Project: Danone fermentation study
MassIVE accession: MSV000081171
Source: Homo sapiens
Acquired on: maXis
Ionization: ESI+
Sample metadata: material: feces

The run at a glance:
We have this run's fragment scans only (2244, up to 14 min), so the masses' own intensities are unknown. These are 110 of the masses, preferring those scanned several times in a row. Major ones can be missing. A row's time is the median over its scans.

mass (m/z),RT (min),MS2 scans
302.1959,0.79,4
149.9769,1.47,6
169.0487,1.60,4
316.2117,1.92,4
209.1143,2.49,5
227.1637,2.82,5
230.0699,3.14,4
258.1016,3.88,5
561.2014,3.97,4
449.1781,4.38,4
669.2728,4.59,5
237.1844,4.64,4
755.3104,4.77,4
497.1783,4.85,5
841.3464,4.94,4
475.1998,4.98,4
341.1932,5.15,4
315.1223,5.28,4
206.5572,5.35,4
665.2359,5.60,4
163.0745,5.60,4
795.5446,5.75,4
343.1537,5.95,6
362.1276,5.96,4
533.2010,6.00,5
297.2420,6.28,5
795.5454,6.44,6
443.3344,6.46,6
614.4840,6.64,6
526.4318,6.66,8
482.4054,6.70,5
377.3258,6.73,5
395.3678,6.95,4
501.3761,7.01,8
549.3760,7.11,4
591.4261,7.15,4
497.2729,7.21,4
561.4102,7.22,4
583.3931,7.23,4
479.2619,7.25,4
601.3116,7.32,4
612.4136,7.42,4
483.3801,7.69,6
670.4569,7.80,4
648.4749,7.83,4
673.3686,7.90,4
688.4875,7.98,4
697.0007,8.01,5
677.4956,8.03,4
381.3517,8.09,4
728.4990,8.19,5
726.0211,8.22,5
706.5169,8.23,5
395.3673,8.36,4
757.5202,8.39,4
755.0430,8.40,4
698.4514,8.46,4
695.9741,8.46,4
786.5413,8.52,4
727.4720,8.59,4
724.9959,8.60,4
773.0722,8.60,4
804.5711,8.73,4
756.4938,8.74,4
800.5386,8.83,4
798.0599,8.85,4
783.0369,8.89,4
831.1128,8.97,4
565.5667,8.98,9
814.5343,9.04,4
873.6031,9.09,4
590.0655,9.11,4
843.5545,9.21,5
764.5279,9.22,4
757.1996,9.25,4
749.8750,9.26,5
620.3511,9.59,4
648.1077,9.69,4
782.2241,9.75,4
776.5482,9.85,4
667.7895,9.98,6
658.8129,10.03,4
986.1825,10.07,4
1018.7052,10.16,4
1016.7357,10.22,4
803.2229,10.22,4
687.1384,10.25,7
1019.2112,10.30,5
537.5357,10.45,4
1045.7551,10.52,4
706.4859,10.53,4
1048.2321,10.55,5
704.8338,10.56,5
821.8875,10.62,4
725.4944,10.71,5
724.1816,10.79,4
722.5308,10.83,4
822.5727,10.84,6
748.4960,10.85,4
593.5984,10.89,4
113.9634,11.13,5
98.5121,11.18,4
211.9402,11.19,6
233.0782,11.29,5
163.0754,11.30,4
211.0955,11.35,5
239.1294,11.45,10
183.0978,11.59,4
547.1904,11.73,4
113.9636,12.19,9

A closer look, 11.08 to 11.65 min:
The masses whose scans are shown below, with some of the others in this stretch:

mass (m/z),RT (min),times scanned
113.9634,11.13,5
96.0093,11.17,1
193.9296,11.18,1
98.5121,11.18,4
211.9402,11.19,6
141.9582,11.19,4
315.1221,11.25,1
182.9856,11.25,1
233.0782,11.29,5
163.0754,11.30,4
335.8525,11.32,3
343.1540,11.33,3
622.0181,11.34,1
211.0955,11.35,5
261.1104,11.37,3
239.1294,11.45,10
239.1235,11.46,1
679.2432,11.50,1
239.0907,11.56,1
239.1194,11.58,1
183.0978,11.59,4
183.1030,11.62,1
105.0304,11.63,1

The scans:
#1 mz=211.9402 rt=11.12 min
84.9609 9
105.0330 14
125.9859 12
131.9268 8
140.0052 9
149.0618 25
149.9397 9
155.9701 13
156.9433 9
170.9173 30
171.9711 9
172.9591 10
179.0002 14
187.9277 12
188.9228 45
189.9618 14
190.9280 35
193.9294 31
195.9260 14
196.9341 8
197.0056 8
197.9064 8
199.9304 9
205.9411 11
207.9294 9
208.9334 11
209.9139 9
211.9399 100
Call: Reads as inorganic or metal-containing ion. (p = 0.65)

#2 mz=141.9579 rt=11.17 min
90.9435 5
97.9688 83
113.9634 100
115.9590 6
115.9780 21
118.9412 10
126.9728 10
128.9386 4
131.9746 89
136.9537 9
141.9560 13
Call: Reads as inorganic or metal-containing ion. (p = 0.80)

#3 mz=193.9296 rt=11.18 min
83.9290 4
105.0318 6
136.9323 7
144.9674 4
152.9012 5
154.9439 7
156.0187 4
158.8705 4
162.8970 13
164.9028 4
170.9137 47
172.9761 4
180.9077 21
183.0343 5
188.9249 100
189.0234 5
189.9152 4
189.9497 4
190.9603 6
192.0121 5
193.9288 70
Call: Reads as inorganic or metal-containing ion. (p = 0.80)

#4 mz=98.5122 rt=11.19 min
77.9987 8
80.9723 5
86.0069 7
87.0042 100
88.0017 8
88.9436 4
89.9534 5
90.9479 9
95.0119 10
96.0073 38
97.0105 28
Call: No confident match or formula.

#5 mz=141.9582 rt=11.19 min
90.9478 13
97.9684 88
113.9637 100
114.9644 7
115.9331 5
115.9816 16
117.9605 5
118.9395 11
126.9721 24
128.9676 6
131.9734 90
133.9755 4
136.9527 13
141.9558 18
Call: Reads as inorganic or metal-containing ion. (p = 0.80)

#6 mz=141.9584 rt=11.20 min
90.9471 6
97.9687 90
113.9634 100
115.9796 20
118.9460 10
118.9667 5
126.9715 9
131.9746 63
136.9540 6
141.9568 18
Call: Reads as inorganic or metal-containing ion. (p = 0.80)

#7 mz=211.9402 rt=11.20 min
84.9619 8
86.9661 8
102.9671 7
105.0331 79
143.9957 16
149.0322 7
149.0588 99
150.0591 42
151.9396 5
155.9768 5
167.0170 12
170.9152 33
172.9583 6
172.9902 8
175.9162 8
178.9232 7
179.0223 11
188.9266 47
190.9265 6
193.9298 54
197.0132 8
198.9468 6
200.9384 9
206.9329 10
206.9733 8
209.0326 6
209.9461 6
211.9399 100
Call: Ion formula probably C3H3NO6PS+. A better scan would help confirm this. Much of the strong signal is not assigned to this ion.

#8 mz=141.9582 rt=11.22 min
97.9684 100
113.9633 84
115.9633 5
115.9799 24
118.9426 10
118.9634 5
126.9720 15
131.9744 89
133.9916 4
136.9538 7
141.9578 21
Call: Reads as inorganic or metal-containing ion. (p = 0.80)

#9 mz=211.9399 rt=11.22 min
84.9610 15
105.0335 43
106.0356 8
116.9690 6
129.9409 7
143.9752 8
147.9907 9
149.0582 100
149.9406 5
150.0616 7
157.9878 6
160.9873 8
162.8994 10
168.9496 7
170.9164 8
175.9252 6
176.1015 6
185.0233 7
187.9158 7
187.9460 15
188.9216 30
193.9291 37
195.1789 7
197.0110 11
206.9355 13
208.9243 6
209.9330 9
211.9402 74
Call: Ion formula probably C3H3NO6PS+. A better scan would help confirm this. Much of the strong signal is not assigned to this ion.

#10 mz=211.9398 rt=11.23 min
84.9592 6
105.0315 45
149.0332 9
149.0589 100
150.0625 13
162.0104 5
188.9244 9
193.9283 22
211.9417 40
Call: Ion formula probably C3H3NO6PS+. A better scan would help confirm this. Much of the strong signal is not assigned to this ion.

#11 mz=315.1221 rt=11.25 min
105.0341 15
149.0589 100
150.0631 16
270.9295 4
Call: [M+H]+ of C18H18O5, probably Diethylene glycol dibenzoate, O=C(OCCOCCOC(=O)c1ccccc1)c1ccccc1. A better scan would help confirm this. (p = 0.83).
Peaks:
105.0341 = C7H5O+ benzoyl
149.0589 = C9H9O2+ (*CCOC(=O)c1ccccc1)
Candidates for C18H18O5 [M+H]+, with the chance of each:
0.83 Diethylene glycol dibenzoate, O=C(OCCOCCOC(=O)c1ccccc1)c1ccccc1
0.17 not listed

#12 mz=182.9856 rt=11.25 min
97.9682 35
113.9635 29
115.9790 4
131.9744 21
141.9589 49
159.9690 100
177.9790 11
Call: Reads as inorganic or metal-containing ion. (p = 0.80)

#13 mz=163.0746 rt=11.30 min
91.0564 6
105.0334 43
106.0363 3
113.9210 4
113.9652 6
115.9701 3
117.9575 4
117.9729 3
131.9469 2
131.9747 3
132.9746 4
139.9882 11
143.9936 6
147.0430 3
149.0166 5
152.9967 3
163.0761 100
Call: Ion C10H11O2+, likely [M+H]+ of C10H10O2; structure open. A better scan would help confirm this. (p = 0.88).
Peaks:
105.0334 = C7H5O+
147.0430 = C9H7O2+
163.0761 = C10H11O2+ precursor
Candidates for C10H10O2 [M+H]+, with the chance of each:
0.26 Benzoylacetone, CC(=O)CC(=O)c1ccccc1
0.08 Allyl benzoate, C=CCOC(=O)c1ccccc1
0.06 1-(7-methoxycyclohepta-1,3,4,6-tetraen-1-yl)ethanone, COC1=CC=C=CC=C1C(C)=O
0.60 not listed

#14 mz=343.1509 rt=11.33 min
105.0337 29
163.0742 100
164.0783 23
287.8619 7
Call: No annotation.

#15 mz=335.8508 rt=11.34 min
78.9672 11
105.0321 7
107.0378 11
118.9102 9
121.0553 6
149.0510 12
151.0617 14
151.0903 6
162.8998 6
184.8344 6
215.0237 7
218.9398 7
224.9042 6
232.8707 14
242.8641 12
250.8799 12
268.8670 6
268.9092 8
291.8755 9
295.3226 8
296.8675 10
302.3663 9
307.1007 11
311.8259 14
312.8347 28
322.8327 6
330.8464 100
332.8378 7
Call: Reads as inorganic or metal-containing ion. (p = 0.65)

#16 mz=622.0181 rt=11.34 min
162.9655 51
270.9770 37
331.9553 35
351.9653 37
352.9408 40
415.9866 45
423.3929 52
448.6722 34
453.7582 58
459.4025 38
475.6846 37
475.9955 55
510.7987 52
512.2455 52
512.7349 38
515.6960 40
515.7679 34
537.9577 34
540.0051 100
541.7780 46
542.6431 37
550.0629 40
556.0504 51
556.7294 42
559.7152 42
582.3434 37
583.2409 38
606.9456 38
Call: Reads as inorganic or metal-containing ion. (p = 0.65)

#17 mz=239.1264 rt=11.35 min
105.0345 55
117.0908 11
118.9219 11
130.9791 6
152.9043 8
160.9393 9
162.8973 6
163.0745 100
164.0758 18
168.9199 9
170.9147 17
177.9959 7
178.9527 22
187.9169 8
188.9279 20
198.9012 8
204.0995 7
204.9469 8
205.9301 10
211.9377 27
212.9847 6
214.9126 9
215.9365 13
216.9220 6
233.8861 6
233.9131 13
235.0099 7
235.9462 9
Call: The ion is C13H19O4+. A better scan would help confirm this.

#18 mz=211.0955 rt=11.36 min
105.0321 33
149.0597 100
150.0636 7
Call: [M+H]+ of C11H14O4, probably 2-(2-Hydroxyethoxy)ethyl benzoate, O=C(OCCOCCO)c1ccccc1. (p = 0.70). Class: Benzene and substituted derivatives. A better scan would help confirm this.
Peaks:
149.0597 = C9H9O2+ (*CCOC(=O)c1ccccc1)
Candidates for C11H14O4 [M+H]+, with the chance of each:
0.70 2-(2-Hydroxyethoxy)ethyl benzoate, O=C(OCCOCCO)c1ccccc1
0.30 not listed

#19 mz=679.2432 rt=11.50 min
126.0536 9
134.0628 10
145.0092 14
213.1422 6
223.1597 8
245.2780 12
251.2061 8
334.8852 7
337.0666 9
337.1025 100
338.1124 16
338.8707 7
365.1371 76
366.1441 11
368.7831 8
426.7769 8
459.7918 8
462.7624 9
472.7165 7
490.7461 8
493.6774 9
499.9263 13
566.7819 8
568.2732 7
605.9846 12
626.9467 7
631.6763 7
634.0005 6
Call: Ion C35H35N8O5S+, likely [M+H]+ of C35H34N8O5S; structure open. (p = 0.74).
Peaks:
134.0628 = C5H12NOS+
338.1124 = C18H16N3O4+
Candidates for C35H34N8O5S [M+H]+, with the chance of each:
0.20 [C-]#[N+]C(=Cc1cc2c(s1)-c1ccc(N(C)CCOC(=O)NCc3ccc(COc4nc(N)nc5nc[nH]c45)cc3)cc1C2(C)C)C(=O)OC
0.10 COC(=O)C(C#N)=Cc1cc2c(s1)-c1ccc(N(C)CCOC(=O)NCc3ccc(COc4nc(N)nc5nc[nH]c45)cc3)cc1C2(C)C
0.70 not listed

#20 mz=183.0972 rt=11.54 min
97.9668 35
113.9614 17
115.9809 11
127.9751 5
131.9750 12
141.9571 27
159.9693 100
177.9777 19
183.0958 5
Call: Reads as inorganic or metal-containing ion. (p = 0.80)

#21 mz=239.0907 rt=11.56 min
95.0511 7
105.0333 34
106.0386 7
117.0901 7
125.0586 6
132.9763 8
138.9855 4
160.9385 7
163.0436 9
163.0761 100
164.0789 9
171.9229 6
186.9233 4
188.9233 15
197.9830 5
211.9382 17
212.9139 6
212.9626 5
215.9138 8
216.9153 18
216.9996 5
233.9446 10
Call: Ranked ion formulas (unconfirmed): C12H15O5+, score 0.22.

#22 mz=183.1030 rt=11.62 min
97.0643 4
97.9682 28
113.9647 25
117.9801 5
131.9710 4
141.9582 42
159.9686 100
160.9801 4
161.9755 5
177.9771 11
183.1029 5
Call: Reads as inorganic or metal-containing ion. (p = 0.80)

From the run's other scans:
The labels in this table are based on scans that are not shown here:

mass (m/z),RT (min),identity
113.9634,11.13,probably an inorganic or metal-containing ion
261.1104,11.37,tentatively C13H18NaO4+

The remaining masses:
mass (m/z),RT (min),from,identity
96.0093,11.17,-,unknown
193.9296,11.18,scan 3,probably an inorganic or metal-containing ion
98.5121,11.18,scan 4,unknown
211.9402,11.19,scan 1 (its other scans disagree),probably an inorganic or metal-containing ion
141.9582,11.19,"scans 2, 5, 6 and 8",probably an inorganic or metal-containing ion
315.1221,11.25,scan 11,"likely Diethylene glycol dibenzoate, C18H18O5 [M+H]+, usually a lab contaminant"
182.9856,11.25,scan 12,probably an inorganic or metal-containing ion
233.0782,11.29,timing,"probably [M+Na]+ of the molecule that gives 211.0955 (likely 2-(2-Hydroxyethoxy)ethyl benzoate), usually a lab contaminant"
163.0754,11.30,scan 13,probably C10H10O2 [M+H]+
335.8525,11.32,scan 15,probably an inorganic or metal-containing ion
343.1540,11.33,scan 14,unknown
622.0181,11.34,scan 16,probably an inorganic or metal-containing ion
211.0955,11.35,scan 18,"likely 2-(2-Hydroxyethoxy)ethyl benzoate, C11H14O4 [M+H]+, usually a lab contaminant"
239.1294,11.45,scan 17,probably C13H19O4+
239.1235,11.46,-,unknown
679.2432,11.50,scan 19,probably C35H34N8O5S [M+H]+
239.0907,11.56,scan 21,unknown
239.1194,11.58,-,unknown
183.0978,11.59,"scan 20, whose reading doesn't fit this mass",unknown
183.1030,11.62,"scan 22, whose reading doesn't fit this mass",unknown
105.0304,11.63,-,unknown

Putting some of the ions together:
- At 11.35 min, 2 masses probably come from one molecule, likely 2-(2-Hydroxyethoxy)ethyl benzoate (C11H14O4), usually a lab contaminant: 211.0955 [M+H]+ and 233.0782 [M+Na]+.